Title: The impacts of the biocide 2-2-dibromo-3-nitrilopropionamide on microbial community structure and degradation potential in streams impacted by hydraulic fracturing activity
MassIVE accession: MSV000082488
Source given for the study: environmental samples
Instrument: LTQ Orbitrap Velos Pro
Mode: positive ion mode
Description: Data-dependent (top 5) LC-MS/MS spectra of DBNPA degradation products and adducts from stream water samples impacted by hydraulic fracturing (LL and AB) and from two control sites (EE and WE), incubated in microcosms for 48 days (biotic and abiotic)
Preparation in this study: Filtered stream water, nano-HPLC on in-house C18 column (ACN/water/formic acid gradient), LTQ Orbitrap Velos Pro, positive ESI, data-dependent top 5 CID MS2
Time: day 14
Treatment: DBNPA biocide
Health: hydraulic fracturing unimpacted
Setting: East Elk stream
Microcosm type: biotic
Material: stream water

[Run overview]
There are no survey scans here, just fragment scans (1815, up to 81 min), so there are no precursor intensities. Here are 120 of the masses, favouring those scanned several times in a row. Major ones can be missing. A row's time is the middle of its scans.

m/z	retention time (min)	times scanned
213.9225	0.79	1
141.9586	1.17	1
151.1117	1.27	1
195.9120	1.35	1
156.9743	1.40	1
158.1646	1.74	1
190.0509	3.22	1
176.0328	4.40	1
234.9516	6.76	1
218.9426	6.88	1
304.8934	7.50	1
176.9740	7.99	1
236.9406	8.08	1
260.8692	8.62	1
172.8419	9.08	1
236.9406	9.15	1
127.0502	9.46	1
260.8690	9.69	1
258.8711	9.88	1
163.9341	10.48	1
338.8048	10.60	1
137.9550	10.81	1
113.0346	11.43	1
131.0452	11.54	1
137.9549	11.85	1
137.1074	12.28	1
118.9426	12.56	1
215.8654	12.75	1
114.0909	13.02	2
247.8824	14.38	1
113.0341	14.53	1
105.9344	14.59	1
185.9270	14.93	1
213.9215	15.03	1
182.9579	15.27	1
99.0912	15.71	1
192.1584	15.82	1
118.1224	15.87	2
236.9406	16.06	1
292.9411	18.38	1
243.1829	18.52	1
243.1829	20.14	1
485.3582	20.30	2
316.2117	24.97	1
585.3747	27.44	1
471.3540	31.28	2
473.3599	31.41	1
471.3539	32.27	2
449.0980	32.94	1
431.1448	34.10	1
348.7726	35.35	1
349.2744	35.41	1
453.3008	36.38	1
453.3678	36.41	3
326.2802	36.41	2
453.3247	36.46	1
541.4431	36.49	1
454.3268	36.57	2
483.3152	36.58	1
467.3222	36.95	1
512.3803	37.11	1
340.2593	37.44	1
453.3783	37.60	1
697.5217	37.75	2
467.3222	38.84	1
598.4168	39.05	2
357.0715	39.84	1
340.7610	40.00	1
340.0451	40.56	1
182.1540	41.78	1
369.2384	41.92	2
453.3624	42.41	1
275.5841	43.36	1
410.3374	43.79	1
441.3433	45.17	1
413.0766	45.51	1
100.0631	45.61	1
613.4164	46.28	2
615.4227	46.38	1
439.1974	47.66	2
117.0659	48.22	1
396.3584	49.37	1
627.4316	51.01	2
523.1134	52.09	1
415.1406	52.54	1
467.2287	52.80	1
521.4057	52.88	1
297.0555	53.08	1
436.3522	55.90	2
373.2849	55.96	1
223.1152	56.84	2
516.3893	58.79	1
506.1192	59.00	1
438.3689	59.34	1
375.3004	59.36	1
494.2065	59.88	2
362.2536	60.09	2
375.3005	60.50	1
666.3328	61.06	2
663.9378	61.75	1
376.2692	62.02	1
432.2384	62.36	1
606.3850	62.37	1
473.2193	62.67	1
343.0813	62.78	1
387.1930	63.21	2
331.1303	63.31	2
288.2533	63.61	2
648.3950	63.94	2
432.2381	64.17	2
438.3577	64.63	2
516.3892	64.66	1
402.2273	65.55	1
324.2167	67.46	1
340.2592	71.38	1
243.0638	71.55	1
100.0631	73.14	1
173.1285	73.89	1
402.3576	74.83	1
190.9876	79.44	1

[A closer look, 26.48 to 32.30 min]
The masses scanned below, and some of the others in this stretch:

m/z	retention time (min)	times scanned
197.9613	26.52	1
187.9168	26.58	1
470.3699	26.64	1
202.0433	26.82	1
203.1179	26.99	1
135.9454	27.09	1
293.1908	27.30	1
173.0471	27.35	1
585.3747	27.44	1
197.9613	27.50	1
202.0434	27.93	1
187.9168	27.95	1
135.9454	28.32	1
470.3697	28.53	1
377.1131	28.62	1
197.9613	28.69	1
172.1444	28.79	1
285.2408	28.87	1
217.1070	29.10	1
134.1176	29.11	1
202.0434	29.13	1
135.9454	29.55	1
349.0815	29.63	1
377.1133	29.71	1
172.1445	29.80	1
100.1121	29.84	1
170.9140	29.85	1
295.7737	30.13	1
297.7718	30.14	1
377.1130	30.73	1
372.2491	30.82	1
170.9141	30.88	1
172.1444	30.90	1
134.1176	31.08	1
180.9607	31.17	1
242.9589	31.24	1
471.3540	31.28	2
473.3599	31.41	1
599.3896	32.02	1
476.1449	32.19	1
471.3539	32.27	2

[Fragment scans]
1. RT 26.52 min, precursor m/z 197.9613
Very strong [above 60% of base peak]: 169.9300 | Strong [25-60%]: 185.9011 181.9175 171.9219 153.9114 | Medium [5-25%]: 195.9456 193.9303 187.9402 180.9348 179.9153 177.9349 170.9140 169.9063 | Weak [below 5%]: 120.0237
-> Reads as inorganic or metal-containing ion.

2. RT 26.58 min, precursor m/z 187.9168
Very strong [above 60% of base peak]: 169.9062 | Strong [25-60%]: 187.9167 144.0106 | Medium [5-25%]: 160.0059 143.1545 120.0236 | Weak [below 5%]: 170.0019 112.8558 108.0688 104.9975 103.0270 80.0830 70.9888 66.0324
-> Losses from the precursor: H2O to 169.9062. No formula scored well. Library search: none.

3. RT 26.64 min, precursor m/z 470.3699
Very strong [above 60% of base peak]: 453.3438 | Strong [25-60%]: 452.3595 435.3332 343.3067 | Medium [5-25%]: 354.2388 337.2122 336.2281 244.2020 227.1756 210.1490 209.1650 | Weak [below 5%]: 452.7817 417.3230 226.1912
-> Ion C24H48N5O4+, likely [M+H]+ of C24H47N5O4; structure open.
Annotated peaks: m/z 453.3438 C24H45N4O4+; m/z 452.3595 C24H46N5O3+; m/z 435.3332 C24H43N4O3+; m/z 354.2388 C18H32N3O4+; m/z 343.3067 C18H39N4O2+; m/z 336.2281 C20H32O4+•; m/z 244.2020 C12H26N3O2+; m/z 227.1756 C12H23N2O2+; m/z 226.1912 C12H24N3O+; m/z 210.1490 C12H20NO2+; m/z 209.1650 C12H21N2O+

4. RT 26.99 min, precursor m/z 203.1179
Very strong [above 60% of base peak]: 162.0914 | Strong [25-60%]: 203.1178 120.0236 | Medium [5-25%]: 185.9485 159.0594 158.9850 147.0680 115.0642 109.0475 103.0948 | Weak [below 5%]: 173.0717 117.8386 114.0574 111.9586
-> Tentative composition C12H15N2O+.
Annotated peaks: m/z 203.1178 C12H15N2O+ (precursor); m/z 173.0717 C10H9N2O+; m/z 162.0914 C10H12NO+; m/z 147.0680 C9H9NO+•

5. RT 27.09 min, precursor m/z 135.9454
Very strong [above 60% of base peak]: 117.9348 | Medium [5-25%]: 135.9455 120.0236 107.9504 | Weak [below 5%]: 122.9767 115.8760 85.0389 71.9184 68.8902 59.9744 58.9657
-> Reads as inorganic or metal-containing ion.

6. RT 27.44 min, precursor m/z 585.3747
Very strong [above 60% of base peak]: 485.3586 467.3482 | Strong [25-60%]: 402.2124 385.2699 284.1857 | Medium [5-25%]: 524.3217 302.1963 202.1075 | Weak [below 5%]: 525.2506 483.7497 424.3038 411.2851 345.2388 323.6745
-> Tentative composition C30H53N2O9+.
Annotated peaks: m/z 524.3217 C28H46NO8+; m/z 485.3586 C26H49N2O6+; m/z 467.3482 C26H47N2O5+; m/z 402.2124 C19H32NO8+; m/z 385.2699 C20H37N2O5+; m/z 302.1963 C15H28NO5+; m/z 284.1857 C15H26NO4+; m/z 202.1075 C9H16NO4+

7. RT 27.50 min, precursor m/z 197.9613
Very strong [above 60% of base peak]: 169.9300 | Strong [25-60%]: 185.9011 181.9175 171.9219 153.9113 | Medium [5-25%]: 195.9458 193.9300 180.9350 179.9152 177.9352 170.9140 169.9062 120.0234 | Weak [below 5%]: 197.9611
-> Reads as inorganic or metal-containing ion.

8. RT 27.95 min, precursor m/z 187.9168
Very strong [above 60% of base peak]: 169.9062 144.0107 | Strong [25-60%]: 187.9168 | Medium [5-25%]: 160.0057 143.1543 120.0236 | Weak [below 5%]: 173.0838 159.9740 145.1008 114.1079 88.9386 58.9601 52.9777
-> Losses from the precursor: H2O to 169.9062. No formula scored well. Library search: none.

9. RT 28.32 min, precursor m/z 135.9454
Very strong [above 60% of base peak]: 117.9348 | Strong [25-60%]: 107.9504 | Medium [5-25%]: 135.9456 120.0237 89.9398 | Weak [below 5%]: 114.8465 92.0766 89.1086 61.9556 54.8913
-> Reads as inorganic or metal-containing ion.

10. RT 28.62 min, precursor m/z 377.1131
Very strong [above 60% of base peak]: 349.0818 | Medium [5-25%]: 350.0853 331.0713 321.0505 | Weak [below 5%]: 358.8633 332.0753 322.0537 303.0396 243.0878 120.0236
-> Losses from the precursor: C2H4 to 349.0818, C2H6O to 331.0713, C4H8 to 321.0505. Ranked ion formulas (unconfirmed): C21H17N2O5+, score 0.43. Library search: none.

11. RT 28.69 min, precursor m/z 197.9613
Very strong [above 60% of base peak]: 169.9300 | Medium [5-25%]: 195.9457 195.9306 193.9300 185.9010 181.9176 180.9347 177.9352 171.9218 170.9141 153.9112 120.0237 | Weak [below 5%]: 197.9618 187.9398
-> Reads as inorganic or metal-containing ion.

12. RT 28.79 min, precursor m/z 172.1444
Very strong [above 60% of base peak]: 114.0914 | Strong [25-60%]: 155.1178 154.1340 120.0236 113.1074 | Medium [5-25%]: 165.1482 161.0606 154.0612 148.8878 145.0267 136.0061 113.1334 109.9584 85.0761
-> Tentative composition C8H18N3O+. This spectrum alone may not be enough to confirm it.
Annotated peaks: m/z 155.1178 C8H15N2O+; m/z 154.1340 C8H16N3+; m/z 114.0914 C6H12NO+; m/z 113.1074 C6H13N2+; m/z 85.0761 C4H9N2+

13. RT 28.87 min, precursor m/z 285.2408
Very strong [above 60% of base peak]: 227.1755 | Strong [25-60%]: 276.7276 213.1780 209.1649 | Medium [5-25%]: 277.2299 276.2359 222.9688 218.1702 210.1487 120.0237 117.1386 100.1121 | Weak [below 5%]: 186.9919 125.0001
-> No formula scored well. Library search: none.

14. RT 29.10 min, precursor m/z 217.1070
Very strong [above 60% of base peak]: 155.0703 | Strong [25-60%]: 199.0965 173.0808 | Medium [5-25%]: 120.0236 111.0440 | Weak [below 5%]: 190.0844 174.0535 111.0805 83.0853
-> Tentative composition C10H17O5+. This spectrum alone may not be enough to confirm it.
Annotated peaks: m/z 199.0965 C10H15O4+; m/z 173.0808 C8H13O4+; m/z 155.0703 C8H11O3+; m/z 111.0805 C7H11O+; m/z 111.0440 C6H7O2+
Structure candidates, most likely first: bis(2-hydroxyethyl) hexanedioate, O=C(CCCCC(=O)OCCO)OCCO as [M+H-H2O]+: 0.10; Lactone G (AA-DEG), O=C1CCCCC(=O)OCCOCCO1 as [M+H]+: 0.10; 6-[2-(2-hydroxyethoxy)ethoxy]-6-oxohexanoic acid, O=C(O)CCCCC(=O)OCCOCCO as [M+H-H2O]+: 0.07; not listed: 0.73

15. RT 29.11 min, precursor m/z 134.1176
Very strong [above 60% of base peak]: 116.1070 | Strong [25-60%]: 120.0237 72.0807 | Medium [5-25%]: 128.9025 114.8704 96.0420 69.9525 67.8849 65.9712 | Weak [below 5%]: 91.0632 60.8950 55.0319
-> Tentative composition C6H16NO2+. This spectrum alone may not be enough to confirm it.
Annotated peaks: m/z 116.1070 C6H14NO+; m/z 72.0807 C4H10N+

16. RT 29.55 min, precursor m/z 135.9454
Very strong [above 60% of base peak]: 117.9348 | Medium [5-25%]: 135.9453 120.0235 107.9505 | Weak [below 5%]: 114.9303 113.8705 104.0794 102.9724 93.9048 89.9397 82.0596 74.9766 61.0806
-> Reads as inorganic or metal-containing ion.

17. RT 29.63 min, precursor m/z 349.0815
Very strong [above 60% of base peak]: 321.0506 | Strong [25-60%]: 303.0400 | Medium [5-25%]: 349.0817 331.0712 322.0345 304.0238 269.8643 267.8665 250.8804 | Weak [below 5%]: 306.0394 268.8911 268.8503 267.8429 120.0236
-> Losses from the precursor: H2O to 331.0712, C2H4 to 321.0506, C2H6O to 303.0400. Ranked ion formulas (unconfirmed): C19H13N2O5+, score 0.62; C17H15F2N2O2S+, score 0.15. Top candidate: [M+H]+ of C19H12N2O5. Assuming C19H13N2O5+: fragment formulas: 331.0712 C19H11N2O4+, 321.0506 C17H9N2O5+. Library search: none.

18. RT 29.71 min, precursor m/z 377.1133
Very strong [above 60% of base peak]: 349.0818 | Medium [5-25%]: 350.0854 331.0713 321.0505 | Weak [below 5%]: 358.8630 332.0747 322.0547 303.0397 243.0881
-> Losses from the precursor: C2H4 to 349.0818, C2H6O to 331.0713, C4H8 to 321.0505. Ranked ion formulas (unconfirmed): C21H17N2O5+, score 0.48. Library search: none.

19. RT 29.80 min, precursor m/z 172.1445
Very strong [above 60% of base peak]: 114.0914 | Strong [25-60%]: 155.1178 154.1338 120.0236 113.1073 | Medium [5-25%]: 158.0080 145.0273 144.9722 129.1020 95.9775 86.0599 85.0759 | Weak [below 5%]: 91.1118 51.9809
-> Ion C8H18N3O+, likely [M+H]+ of C8H17N3O; structure open. Likely class: Carboxylic acids and derivatives.
Annotated peaks: m/z 155.1178 C8H15N2O+; m/z 154.1338 C8H16N3+; m/z 129.1020 C6H13N2O+; m/z 114.0914 C6H12NO+; m/z 113.1073 C6H13N2+; m/z 86.0599 C4H8NO+; m/z 85.0759 C4H9N2+

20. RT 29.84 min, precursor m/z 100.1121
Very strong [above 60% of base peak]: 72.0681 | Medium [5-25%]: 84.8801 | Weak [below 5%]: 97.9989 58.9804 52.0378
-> Composition C6H14N+; not identified further. Much of the strong signal is not assigned to this ion.

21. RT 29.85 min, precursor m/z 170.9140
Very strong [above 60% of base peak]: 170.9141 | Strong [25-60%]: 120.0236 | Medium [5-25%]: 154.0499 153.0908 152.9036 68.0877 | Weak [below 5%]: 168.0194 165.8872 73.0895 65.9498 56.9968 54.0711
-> Losses from the precursor: H2O to 152.9036. No formula scored well. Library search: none.

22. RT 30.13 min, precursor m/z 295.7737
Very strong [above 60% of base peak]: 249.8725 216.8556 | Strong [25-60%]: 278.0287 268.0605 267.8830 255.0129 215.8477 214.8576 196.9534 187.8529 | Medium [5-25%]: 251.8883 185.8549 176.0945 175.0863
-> Reads as inorganic or metal-containing ion.

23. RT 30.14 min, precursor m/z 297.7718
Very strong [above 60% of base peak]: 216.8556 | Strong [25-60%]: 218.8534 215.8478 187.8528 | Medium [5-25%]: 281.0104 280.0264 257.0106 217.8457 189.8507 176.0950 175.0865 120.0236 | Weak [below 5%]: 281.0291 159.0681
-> Reads as inorganic or metal-containing ion.

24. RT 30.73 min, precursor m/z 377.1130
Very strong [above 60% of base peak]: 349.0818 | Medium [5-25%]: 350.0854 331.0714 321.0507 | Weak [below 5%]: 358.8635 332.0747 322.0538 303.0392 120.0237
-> Losses from the precursor: C2H4 to 349.0818, C2H6O to 331.0714, C4H8 to 321.0507. Ranked ion formulas (unconfirmed): C21H17N2O5+, score 0.39. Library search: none.

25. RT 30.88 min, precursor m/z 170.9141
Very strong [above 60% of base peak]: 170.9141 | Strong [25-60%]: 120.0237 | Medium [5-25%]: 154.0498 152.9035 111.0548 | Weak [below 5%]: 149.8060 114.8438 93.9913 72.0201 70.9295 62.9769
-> Losses from the precursor: H2O to 152.9035. No formula scored well. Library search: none.

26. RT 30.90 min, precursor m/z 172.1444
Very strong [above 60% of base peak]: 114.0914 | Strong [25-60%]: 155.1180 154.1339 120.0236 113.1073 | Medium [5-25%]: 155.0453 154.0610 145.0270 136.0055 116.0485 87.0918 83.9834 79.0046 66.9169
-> Tentative composition C8H18N3O+. This spectrum alone may not be enough to confirm it.
Annotated peaks: m/z 155.1180 C8H15N2O+; m/z 154.1339 C8H16N3+; m/z 114.0914 C6H12NO+; m/z 113.1073 C6H13N2+; m/z 87.0918 C4H11N2+

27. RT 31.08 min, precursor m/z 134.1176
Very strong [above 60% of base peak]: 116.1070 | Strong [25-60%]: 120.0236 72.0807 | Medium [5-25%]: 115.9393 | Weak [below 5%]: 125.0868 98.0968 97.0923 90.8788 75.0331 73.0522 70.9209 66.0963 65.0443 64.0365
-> Tentative composition C6H16NO2+. This spectrum alone may not be enough to confirm it.
Annotated peaks: m/z 116.1070 C6H14NO+; m/z 98.0968 C6H12N+; m/z 72.0807 C4H10N+

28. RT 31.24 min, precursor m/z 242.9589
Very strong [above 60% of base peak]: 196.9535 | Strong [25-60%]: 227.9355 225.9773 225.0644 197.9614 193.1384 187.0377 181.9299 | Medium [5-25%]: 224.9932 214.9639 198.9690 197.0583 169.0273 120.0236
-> Reads as iron adduct ion (FeC7H7O6+).

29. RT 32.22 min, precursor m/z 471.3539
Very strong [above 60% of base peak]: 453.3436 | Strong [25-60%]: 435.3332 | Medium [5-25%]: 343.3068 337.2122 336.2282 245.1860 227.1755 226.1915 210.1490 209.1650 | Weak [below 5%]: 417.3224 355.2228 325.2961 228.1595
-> Ion C24H47N4O5+, likely [M+H]+ of C24H46N4O5; structure open. Likely class: Fatty Acyls.
Annotated peaks: m/z 453.3436 C24H45N4O4+; m/z 435.3332 C24H43N4O3+; m/z 355.2228 C18H31N2O5+; m/z 343.3068 C18H39N4O2+; m/z 336.2282 C20H32O4+•; m/z 245.1860 C12H25N2O3+; m/z 227.1755 C12H23N2O2+; m/z 226.1915 C12H24N3O+; m/z 210.1490 C12H20NO2+; m/z 209.1650 C12H21N2O+
Structure candidates for C24H46N4O5 [M+H]+, most likely first: NCCCCCCNC(=O)CCCCC(=O)NCCCCCCNC(=O)CCCCC(=O)O: 0.51; not listed: 0.49

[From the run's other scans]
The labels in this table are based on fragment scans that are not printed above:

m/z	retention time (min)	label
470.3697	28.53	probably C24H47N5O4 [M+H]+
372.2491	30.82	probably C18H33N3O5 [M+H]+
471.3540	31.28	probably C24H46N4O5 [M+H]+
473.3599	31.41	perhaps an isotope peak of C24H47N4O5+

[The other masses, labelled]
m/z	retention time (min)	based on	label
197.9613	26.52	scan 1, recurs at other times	probably an inorganic or metal-containing ion (perhaps background, or a peak's tail)
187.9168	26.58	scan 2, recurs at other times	no label (perhaps background, or a peak's tail)
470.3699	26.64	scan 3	probably C24H47N5O4 [M+H]+
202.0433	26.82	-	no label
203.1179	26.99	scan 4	tentatively C12H15N2O+
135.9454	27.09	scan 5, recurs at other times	probably an inorganic or metal-containing ion (perhaps background, or a peak's tail)
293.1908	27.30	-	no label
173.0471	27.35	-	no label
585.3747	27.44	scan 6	tentatively C30H53N2O9+
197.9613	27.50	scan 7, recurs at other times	probably an inorganic or metal-containing ion (perhaps background, or a peak's tail)
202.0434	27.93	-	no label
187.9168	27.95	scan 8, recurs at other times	no label (perhaps background, or a peak's tail)
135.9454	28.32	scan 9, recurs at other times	probably an inorganic or metal-containing ion (perhaps background, or a peak's tail)
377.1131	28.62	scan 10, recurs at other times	no label (perhaps background, or a peak's tail)
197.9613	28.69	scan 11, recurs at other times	probably an inorganic or metal-containing ion (perhaps background, or a peak's tail)
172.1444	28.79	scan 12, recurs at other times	tentatively C8H18N3O+ (perhaps background, or a peak's tail)
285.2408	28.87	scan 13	no label
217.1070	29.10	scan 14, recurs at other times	tentatively C10H17O5+ (perhaps background, or a peak's tail)
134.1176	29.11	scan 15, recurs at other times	tentatively C6H16NO2+ (perhaps background, or a peak's tail)
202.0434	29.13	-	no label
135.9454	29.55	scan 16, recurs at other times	probably an inorganic or metal-containing ion (perhaps background, or a peak's tail)
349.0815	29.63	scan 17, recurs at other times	no label (perhaps background, or a peak's tail)
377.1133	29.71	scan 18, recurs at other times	no label (perhaps background, or a peak's tail)
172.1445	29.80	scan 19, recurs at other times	probably C8H17N3O [M+H]+ (perhaps background, or a peak's tail)
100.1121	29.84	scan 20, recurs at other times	probably C6H14N+ (the spectrum may be mixed) (perhaps background, or a peak's tail)
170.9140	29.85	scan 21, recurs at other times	no label (perhaps background, or a peak's tail)
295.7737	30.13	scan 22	probably an inorganic or metal-containing ion
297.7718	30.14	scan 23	probably an inorganic or metal-containing ion
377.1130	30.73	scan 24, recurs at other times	no label (perhaps background, or a peak's tail)
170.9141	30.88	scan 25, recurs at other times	no label (perhaps background, or a peak's tail)
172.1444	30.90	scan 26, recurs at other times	tentatively C8H18N3O+ (perhaps background, or a peak's tail)
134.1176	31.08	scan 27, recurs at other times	tentatively C6H16NO2+ (perhaps background, or a peak's tail)
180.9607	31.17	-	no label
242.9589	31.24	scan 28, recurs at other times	probably an iron adduct ion (perhaps background, or a peak's tail)
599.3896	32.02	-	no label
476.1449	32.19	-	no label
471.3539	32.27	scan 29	probably C24H46N4O5 [M+H]+